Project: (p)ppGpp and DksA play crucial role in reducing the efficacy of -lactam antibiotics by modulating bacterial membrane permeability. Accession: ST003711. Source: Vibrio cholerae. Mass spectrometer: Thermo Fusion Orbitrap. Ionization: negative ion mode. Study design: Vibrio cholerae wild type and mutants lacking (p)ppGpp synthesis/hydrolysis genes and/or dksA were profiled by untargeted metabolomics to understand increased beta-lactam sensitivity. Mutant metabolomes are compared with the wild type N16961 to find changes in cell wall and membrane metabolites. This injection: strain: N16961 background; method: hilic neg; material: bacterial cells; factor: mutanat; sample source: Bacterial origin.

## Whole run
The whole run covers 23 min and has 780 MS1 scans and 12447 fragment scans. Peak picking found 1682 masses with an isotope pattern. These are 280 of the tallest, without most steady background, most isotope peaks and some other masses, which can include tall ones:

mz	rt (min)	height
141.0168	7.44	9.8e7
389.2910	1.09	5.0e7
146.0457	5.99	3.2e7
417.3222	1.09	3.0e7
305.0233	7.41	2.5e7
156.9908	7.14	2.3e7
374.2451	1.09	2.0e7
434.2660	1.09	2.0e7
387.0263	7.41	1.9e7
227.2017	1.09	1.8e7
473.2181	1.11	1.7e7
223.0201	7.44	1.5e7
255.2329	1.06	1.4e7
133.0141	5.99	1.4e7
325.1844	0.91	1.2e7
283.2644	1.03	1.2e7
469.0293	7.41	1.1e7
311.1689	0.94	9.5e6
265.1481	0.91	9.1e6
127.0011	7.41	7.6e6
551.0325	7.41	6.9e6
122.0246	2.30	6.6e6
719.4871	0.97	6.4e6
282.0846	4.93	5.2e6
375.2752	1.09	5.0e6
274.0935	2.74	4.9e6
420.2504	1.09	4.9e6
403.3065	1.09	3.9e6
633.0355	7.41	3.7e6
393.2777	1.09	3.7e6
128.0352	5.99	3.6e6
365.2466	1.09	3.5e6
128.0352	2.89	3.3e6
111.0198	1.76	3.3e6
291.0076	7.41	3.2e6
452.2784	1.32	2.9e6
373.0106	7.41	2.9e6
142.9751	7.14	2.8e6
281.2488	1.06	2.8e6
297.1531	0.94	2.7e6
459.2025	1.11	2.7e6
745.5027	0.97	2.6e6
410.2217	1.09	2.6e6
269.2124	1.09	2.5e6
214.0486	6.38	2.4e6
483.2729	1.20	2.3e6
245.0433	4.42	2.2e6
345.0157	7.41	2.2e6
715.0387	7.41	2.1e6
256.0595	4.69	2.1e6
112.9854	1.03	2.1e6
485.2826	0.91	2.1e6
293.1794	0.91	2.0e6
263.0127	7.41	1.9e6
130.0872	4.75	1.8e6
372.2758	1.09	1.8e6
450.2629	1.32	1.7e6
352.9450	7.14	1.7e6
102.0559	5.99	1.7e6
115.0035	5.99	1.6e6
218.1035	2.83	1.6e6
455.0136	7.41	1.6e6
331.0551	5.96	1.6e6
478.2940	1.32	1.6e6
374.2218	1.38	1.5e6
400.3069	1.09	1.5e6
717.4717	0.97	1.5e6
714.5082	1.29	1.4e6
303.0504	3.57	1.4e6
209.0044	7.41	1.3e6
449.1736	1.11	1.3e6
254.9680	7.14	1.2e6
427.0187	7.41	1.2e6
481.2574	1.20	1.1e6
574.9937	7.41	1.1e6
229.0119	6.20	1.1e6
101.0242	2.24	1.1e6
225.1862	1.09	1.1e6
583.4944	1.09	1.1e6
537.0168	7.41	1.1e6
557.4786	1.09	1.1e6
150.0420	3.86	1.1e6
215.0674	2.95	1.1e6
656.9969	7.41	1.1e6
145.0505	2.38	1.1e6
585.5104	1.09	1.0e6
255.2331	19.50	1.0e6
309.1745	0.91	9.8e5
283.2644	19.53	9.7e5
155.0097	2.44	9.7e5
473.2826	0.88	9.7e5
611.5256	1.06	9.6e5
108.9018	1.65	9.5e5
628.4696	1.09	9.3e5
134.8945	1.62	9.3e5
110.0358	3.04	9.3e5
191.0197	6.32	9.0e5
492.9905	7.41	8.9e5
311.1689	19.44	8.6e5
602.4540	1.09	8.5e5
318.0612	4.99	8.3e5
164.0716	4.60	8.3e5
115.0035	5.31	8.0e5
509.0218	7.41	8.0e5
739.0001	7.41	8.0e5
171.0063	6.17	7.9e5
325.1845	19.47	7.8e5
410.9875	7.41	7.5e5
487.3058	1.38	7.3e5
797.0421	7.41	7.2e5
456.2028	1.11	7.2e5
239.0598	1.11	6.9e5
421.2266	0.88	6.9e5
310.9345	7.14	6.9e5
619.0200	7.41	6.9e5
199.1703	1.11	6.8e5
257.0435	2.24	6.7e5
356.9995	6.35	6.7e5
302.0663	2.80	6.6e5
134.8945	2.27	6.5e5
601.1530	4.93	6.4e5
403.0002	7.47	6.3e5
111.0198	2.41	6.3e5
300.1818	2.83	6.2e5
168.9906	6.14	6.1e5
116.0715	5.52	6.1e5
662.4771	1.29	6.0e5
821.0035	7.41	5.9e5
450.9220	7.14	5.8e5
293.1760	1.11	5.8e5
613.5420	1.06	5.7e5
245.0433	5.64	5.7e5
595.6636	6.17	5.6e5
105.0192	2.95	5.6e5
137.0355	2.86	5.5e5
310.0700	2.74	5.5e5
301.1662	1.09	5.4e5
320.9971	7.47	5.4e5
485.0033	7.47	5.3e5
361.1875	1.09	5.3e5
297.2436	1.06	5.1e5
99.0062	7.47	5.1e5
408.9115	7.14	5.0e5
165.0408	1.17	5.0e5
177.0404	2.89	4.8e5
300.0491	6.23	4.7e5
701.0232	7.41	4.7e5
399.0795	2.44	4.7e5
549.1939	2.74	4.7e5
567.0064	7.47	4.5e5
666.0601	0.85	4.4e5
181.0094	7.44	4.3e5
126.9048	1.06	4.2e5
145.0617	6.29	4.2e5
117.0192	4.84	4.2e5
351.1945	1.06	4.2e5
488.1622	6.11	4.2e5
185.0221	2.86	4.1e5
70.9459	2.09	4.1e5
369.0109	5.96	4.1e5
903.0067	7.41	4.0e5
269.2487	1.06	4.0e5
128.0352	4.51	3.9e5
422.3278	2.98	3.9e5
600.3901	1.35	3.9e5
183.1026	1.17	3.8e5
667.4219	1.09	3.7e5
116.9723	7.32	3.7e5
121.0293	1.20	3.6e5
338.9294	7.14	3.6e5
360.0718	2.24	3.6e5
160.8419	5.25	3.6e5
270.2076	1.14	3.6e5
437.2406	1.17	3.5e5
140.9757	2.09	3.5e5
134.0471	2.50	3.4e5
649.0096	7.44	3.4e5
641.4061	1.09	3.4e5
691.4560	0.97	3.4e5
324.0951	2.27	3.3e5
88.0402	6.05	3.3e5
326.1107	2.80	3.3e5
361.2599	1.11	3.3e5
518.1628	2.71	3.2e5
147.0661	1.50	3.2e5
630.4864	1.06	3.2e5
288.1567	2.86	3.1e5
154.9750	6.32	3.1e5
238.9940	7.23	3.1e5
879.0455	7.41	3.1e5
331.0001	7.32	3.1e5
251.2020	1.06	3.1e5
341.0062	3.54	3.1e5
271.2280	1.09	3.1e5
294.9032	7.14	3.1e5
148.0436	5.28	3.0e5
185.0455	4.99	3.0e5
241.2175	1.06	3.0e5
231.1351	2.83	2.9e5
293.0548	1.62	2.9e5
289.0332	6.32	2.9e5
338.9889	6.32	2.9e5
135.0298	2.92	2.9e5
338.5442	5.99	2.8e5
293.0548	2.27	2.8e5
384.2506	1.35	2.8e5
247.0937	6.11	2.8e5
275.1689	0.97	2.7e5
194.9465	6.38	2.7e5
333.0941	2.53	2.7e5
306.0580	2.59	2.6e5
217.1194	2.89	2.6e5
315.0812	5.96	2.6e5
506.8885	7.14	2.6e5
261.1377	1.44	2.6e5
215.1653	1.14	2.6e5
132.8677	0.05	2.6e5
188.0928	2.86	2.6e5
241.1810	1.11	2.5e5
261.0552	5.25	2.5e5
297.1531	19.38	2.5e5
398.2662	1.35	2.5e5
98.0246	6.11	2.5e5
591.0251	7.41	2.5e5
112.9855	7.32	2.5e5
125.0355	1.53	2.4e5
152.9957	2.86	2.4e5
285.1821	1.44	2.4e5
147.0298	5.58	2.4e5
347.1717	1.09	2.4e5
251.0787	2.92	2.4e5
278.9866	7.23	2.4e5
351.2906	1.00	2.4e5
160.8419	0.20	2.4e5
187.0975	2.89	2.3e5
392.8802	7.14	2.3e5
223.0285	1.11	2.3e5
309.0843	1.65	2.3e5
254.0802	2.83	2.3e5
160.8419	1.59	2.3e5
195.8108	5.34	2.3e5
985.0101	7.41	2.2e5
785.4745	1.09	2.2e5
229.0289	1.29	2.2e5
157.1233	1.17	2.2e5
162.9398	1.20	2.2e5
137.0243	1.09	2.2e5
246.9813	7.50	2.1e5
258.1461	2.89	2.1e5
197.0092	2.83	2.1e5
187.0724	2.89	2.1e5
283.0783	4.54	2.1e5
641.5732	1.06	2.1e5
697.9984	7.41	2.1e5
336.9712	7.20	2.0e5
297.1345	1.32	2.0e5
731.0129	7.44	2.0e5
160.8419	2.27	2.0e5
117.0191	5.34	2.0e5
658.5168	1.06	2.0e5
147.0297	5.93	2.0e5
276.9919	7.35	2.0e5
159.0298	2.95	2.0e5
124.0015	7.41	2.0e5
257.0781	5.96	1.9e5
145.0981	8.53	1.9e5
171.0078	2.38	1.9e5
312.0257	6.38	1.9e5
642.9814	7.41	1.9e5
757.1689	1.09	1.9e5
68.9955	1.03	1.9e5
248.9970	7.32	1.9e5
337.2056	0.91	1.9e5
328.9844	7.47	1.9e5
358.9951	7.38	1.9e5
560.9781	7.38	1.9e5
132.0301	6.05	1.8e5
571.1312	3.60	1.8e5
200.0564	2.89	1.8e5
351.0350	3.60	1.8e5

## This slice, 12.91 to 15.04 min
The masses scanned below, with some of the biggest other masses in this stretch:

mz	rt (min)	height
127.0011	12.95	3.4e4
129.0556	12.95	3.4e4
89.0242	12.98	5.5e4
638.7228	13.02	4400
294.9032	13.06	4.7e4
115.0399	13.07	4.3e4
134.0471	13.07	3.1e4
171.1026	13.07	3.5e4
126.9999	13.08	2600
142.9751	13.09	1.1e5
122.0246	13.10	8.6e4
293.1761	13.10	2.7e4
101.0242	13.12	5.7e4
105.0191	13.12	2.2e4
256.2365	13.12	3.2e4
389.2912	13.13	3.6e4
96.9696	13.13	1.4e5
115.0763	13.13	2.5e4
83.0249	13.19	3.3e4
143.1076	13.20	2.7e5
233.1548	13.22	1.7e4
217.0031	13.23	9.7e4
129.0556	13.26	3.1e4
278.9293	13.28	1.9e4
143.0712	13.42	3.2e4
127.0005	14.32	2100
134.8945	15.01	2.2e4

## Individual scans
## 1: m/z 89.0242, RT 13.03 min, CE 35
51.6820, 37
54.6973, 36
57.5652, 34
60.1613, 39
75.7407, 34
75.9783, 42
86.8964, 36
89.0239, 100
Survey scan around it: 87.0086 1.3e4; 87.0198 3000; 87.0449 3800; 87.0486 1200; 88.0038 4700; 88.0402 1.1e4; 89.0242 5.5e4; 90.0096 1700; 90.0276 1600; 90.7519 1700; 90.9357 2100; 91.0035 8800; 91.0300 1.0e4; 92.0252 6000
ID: Ion formula C3H5O3-; adduct and structure open. Possibly formed in the source. Much of the strong signal is not assigned to this ion.

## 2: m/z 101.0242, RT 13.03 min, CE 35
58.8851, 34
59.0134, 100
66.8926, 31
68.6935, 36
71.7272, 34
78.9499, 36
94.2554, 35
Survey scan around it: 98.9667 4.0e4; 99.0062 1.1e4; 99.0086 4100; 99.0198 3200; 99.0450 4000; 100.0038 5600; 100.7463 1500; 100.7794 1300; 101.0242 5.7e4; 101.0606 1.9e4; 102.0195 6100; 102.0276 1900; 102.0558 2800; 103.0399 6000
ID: Ion formula C4H5O3-; adduct and structure open. A better scan would help confirm this. Much of the strong signal is not assigned to this ion.

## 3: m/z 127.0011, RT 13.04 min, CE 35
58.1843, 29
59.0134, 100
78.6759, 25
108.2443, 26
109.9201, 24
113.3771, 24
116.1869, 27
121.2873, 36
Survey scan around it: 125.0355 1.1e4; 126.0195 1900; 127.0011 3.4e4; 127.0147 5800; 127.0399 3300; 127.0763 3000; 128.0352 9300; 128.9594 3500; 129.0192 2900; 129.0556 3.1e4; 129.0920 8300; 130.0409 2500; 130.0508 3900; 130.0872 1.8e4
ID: Tentative composition C3H4NaO4-. Another ion of the same compound would help confirm this. Much of the strong signal is not assigned to this ion.

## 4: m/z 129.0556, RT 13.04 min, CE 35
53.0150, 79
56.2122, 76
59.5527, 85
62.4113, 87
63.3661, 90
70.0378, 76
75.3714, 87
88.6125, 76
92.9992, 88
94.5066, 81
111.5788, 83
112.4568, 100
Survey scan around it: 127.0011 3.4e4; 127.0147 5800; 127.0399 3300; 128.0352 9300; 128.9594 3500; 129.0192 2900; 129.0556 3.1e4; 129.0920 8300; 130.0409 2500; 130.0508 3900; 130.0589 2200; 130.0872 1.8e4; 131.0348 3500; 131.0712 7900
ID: Tentative composition C6H9O3-. A better scan would help confirm this. Much of the strong signal is not assigned to this ion.

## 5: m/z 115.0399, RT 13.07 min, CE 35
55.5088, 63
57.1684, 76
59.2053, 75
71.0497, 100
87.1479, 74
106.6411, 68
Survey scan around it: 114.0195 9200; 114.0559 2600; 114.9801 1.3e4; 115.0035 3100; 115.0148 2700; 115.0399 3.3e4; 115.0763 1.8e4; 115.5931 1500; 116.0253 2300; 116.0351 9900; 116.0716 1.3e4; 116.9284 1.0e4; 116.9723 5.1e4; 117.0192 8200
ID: Ion formula C5H7O3-; adduct and structure open. A better scan would help confirm this. Much of the strong signal is not assigned to this ion. The spectrum may be mixed.

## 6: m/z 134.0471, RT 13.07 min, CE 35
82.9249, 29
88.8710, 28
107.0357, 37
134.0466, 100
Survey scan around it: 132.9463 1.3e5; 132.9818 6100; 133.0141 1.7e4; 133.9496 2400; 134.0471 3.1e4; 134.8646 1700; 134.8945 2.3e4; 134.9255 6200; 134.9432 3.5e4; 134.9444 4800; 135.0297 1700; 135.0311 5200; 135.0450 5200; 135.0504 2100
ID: Ion formula C5H4N5-; adduct and structure open. A better scan would help confirm this.

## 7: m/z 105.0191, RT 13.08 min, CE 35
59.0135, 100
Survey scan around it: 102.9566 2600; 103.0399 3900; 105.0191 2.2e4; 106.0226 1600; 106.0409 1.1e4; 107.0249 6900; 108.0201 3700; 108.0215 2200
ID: Tentative composition C3H5O4-.
Peak formulas, by exact mass: 59.0135 C2H3O2-

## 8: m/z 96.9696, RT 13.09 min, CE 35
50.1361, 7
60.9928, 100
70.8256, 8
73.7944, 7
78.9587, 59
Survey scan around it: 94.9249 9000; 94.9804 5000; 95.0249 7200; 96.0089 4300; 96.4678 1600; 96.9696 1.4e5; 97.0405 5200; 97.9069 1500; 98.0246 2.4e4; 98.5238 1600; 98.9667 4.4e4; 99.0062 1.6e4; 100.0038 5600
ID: Likely formula CH3ClO3 ([M-H]-, ion CH2ClO3-). A better scan would help confirm this.
Peak formulas, by exact mass: 60.9928 CHO3- | 78.9587 CClO2-
Candidates, with the chance of each: chloromethanetriol, OC(O)(O)Cl as [M-H]-: 0.36 | Carbonic acid, O=C(O)O as [M+Cl]-: 0.10 | none of these: 0.54

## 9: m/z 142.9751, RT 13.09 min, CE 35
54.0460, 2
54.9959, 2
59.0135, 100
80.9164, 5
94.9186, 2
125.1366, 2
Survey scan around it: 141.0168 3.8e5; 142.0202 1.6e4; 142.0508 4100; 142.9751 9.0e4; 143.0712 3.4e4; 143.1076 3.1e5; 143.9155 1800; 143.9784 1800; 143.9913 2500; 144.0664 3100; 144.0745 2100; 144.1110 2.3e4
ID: Tentative composition C2H4ClO5-. Another ion of the same compound would help confirm this. The spectrum may be mixed.

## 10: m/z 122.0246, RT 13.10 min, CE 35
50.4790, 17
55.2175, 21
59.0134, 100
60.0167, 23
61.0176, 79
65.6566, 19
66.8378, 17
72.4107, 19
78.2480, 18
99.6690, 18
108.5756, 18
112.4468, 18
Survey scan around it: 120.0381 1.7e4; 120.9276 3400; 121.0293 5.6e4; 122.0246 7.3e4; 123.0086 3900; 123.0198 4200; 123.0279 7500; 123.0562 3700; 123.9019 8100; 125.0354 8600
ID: Ion formula C6H4NO2-; adduct and structure open. A better scan would help confirm this. Much of the strong signal is not assigned to this ion.

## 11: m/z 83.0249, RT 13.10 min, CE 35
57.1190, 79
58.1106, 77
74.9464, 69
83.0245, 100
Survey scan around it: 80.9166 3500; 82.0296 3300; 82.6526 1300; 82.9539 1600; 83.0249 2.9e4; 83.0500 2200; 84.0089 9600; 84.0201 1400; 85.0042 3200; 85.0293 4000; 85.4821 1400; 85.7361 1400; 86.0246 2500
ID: Tentative composition C3H3N2O-. A better scan would help confirm this. Much of the strong signal is not assigned to this ion.

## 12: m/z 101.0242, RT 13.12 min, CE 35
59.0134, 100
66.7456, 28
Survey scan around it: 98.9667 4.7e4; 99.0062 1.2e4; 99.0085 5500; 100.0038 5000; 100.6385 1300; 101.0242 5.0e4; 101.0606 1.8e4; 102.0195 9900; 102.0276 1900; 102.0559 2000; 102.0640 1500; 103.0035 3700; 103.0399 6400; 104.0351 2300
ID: Ion formula C4H5O3-; adduct and structure open. A better scan would help confirm this.
Peak formulas, by exact mass: 59.0134 C2H3O2-

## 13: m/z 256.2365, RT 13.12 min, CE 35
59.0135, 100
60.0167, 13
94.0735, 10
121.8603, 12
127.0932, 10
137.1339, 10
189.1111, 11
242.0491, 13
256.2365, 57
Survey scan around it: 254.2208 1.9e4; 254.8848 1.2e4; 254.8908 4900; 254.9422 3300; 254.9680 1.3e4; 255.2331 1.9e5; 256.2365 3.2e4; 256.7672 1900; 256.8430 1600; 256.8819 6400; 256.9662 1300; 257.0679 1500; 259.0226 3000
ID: Likely formula C16H32O2 ([M-H]-, ion C16H31O2-). What was isolated is the M+1 isotope of that ion.

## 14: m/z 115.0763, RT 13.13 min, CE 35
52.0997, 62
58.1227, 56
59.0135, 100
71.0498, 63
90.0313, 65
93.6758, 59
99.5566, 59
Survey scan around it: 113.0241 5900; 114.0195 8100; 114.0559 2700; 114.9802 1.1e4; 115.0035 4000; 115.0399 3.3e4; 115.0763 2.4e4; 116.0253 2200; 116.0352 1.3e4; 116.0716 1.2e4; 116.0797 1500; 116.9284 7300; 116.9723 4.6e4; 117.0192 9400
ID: Tentative composition C6H11O2-. Much of the strong signal is not assigned to this ion. The spectrum may be mixed.

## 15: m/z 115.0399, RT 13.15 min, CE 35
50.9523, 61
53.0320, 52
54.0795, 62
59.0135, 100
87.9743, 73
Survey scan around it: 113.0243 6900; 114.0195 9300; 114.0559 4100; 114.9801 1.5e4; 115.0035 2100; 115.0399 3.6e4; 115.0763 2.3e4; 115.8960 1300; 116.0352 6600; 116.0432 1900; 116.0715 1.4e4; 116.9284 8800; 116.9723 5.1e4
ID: Tentative composition C5H7O3-. Much of the strong signal is not assigned to this ion. The spectrum may be mixed.

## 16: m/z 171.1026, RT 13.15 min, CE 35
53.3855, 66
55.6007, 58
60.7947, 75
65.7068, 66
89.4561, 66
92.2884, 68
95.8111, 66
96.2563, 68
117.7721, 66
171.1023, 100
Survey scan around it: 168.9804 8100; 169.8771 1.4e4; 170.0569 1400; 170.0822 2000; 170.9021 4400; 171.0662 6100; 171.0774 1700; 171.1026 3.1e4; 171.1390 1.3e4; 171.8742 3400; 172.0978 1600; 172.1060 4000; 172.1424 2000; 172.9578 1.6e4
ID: Tentative composition C9H15O3-. A better scan would help confirm this. Much of the strong signal is not assigned to this ion.

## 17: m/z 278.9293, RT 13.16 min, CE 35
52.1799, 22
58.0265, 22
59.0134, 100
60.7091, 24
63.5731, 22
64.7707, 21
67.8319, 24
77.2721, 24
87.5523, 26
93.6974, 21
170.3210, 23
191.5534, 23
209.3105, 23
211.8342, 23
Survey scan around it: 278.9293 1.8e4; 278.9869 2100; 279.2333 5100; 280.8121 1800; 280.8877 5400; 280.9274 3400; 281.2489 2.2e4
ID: Likely salt cluster ion: C4H6O8ClNaK-. A better scan would help confirm this.

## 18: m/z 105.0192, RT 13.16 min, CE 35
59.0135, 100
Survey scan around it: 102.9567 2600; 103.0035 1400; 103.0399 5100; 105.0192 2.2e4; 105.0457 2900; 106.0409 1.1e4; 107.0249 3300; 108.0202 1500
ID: Ion formula C3H5O4-; adduct and structure open. A better scan would help confirm this.
Peak formulas, by exact mass: 59.0135 C2H3O2-

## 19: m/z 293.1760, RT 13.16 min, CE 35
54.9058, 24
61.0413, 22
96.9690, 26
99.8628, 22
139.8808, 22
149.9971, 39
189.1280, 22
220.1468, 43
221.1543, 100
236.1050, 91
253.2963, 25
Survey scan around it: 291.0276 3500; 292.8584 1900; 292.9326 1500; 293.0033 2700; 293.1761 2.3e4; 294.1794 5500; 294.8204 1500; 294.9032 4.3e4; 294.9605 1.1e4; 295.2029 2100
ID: Ion formula C17H25O4-; adduct and structure open. A better scan would help confirm this.
Peak formulas, by exact mass: 189.1280 C13H17O- | 220.1468 C14H20O2-• | 221.1543 C14H21O2- | 236.1050 C13H16O4-•

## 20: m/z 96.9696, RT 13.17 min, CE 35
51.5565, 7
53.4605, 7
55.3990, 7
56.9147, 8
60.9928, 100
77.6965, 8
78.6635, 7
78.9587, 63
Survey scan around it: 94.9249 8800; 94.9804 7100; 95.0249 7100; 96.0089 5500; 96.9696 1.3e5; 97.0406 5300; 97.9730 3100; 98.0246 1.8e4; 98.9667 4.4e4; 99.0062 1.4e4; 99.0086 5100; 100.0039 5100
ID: Likely formula CH3ClO3 ([M-H]-, ion CH2ClO3-). A better scan would help confirm this.
Peak formulas, by exact mass: 60.9928 CHO3- | 78.9587 CClO2-
Candidates, with the chance of each: chloromethanetriol, OC(O)(O)Cl as [M-H]-: 0.21 | Carbonic acid, O=C(O)O as [M+Cl]-: 0.05 | none of these: 0.74

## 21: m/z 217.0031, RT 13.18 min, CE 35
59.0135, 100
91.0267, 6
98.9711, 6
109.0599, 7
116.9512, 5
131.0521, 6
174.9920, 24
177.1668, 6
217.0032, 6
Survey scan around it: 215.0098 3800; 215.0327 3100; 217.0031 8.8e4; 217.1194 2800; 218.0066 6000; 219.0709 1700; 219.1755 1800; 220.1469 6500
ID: Precursor loses C2H2O to 174.9920. Formula candidates: C4H11O6P2- 0.25. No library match.

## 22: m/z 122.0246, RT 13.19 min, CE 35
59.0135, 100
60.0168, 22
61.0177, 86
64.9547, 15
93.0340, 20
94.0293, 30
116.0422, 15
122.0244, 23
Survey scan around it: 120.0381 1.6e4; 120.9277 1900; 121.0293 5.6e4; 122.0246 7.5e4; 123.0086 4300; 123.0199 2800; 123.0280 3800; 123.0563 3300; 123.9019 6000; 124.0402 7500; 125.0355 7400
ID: Likely formula C6H5NO2 ([M-H]-, ion C6H4NO2-).

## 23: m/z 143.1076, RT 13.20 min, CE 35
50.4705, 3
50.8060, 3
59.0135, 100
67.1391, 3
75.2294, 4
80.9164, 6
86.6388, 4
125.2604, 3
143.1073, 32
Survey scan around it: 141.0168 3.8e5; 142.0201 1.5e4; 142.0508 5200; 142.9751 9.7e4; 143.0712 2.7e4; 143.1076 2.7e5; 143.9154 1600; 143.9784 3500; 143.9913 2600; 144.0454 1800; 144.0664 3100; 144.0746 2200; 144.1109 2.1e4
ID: Likely formula C8H16O2 ([M-H]-, ion C8H15O2-).
Peak formulas, by exact mass: 59.0135 C2H3O2- | 143.1073 C8H15O2- (precursor)
Candidates for C8H16O2 [M-H]-, with the chance of each: octanoate, CCCCCCCC(=O)O: 0.27 | Hexyl acetate, CCCCCCOC(C)=O: 0.06 | none of these: 0.67

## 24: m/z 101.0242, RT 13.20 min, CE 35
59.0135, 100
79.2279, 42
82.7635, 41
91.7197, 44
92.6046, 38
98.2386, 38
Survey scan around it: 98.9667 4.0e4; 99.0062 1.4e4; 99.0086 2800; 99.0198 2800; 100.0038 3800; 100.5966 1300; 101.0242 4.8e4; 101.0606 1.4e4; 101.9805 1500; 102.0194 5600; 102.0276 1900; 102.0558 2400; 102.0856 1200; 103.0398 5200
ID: Ion formula C4H5O3-; adduct and structure open. A better scan would help confirm this. Much of the strong signal is not assigned to this ion.

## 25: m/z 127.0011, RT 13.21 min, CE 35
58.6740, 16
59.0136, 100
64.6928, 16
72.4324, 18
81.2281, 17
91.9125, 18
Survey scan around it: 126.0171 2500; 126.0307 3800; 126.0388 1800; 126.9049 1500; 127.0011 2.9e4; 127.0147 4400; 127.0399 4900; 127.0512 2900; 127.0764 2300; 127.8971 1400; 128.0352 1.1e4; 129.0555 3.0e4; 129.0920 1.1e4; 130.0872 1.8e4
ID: Likely formula C3H6O4 ([M+Na-2H]-, ion C3H4NaO4-). Another ion of the same compound would help confirm this.
Peak formulas, by exact mass: 59.0136 C2H3O2-

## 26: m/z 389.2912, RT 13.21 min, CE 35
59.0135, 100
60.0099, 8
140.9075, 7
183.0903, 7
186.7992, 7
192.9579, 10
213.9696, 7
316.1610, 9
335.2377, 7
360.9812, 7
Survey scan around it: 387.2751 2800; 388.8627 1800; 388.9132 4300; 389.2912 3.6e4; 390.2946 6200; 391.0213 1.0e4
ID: Tentative composition C21H41O6-.
Peak formulas, by exact mass: 59.0135 C2H3O2-

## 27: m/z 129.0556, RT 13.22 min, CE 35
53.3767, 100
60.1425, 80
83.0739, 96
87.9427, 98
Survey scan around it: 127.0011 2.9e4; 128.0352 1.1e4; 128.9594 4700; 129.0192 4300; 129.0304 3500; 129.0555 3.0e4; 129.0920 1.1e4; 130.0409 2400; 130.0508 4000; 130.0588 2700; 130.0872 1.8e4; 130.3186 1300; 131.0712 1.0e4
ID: Tentative composition C6H9O3-. A better scan would help confirm this. Much of the strong signal is not assigned to this ion.

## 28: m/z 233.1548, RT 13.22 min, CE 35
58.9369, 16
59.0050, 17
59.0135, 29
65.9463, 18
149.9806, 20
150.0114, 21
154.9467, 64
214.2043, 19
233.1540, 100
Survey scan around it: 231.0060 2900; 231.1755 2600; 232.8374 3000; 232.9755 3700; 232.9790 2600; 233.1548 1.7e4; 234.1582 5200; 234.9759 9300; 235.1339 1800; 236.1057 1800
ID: Ion formula C15H21O2-; adduct and structure open. A better scan would help confirm this. Much of the strong signal is not assigned to this ion.

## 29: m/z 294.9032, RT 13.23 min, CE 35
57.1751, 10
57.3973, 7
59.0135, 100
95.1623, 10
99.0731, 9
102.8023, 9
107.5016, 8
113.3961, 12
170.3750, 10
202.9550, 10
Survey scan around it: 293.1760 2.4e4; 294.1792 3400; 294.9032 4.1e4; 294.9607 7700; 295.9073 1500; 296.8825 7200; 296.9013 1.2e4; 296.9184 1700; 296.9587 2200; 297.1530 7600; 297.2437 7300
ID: Likely salt cluster ion: C4H6O8ClK2-. A better scan would help confirm this.

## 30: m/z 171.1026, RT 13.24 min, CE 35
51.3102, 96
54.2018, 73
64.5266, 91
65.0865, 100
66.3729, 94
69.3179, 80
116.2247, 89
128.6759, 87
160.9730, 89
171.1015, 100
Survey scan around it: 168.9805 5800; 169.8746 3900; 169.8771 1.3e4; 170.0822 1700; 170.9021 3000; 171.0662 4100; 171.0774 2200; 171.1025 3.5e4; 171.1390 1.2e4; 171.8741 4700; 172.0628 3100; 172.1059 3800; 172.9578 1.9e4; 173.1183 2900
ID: Tentative composition C9H15O3-. A better scan would help confirm this. Much of the strong signal is not assigned to this ion.

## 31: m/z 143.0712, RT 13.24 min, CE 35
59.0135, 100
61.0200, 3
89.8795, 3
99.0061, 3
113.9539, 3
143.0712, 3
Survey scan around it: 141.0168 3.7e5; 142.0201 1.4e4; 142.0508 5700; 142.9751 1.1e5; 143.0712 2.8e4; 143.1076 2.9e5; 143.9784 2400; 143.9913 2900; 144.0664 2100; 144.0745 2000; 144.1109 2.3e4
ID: Likely formula C7H12O3 ([M-H]-, ion C7H11O3-). The spectrum may be mixed.
Peak formulas, by exact mass: 59.0135 C2H3O2- | 143.0712 C7H11O3- (precursor)

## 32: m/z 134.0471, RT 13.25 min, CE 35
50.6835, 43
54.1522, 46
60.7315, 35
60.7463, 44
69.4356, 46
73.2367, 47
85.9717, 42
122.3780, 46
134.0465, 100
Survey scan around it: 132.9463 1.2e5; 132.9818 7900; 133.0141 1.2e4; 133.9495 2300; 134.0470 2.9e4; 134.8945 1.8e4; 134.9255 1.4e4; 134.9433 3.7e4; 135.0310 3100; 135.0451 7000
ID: Ion formula C5H4N5-; adduct and structure open. A better scan would help confirm this. Much of the strong signal is not assigned to this ion.

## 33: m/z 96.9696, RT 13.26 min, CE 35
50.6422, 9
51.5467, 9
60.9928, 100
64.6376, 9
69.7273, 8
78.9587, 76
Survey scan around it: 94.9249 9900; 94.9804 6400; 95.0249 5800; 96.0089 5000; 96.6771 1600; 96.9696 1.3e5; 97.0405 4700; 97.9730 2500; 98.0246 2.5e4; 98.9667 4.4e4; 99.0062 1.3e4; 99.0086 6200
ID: Likely formula CH3ClO3 ([M-H]-, ion CH2ClO3-). A better scan would help confirm this.
Peak formulas, by exact mass: 60.9928 CHO3- | 78.9587 CClO2-
Candidates, with the chance of each: chloromethanetriol, OC(O)(O)Cl as [M-H]-: 0.21 | Carbonic acid, O=C(O)O as [M+Cl]-: 0.05 | none of these: 0.74

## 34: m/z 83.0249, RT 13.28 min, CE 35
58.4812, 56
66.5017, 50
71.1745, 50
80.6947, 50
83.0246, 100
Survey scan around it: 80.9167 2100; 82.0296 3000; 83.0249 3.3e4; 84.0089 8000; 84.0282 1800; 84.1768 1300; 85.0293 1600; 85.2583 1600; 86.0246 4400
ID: Tentative composition C3H3N2O-. A better scan would help confirm this. Much of the strong signal is not assigned to this ion.

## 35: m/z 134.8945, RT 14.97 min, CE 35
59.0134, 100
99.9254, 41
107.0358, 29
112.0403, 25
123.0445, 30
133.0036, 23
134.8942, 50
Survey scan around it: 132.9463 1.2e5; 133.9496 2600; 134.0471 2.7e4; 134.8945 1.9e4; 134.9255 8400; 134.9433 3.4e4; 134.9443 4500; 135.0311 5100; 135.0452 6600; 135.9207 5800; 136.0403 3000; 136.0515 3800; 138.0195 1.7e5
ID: No confident formula. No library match. The spectrum may be mixed.

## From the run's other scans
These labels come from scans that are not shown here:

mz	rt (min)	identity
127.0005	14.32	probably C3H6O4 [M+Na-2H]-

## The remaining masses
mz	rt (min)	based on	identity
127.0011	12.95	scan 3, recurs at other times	tentatively C3H4NaO4- (the spectrum may be mixed) (perhaps background, or a peak's tail)
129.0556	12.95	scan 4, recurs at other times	tentatively C6H9O3- (the spectrum may be mixed) (perhaps background, or a peak's tail)
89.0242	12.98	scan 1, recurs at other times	probably C3H5O3- (the spectrum may be mixed) (perhaps background, or a peak's tail)
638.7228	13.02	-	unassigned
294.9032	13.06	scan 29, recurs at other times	probably a salt cluster ion (perhaps background, or a peak's tail)
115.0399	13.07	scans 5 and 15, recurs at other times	probably C5H7O3- (the spectrum may be mixed) (perhaps background, or a peak's tail)
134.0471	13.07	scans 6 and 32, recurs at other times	probably C5H4N5- (perhaps background, or a peak's tail)
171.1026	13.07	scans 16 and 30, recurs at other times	tentatively C9H15O3- (the spectrum may be mixed) (perhaps background, or a peak's tail)
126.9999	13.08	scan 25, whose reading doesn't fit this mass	unassigned
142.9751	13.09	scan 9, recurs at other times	tentatively C2H4ClO5- (the spectrum may be mixed) (perhaps background, or a peak's tail)
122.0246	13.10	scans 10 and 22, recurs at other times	probably C6H5NO2 [M-H]- (perhaps background, or a peak's tail)
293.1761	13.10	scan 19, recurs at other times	probably C17H25O4- (perhaps background, or a peak's tail)
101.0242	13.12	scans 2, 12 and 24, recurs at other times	probably C4H5O3- (the spectrum may be mixed) (perhaps background, or a peak's tail)
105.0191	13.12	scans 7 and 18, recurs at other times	tentatively C3H5O4- (perhaps background, or a peak's tail)
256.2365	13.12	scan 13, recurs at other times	perhaps an isotope peak of C16H31O2- (perhaps background, or a peak's tail)
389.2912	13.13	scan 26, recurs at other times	tentatively C21H41O6- (perhaps background, or a peak's tail)
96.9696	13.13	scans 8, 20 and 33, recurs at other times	probably CH3ClO3 [M-H]- (perhaps background, or a peak's tail)
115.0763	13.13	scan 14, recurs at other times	tentatively C6H11O2- (the spectrum may be mixed) (perhaps background, or a peak's tail)
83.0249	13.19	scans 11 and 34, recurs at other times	tentatively C3H3N2O- (the spectrum may be mixed) (perhaps background, or a peak's tail)
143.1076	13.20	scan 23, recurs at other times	probably C8H16O2 [M-H]- (perhaps background, or a peak's tail)
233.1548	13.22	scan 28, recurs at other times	probably C15H21O2- (the spectrum may be mixed) (perhaps background, or a peak's tail)
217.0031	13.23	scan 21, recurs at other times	unassigned (perhaps background, or a peak's tail)
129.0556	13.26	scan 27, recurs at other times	tentatively C6H9O3- (the spectrum may be mixed) (perhaps background, or a peak's tail)
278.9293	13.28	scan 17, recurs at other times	probably a salt cluster ion (perhaps background, or a peak's tail)
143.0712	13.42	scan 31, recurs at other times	probably C7H12O3 [M-H]- (the spectrum may be mixed) (perhaps background, or a peak's tail)
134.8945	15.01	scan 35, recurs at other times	unassigned (perhaps background, or a peak's tail)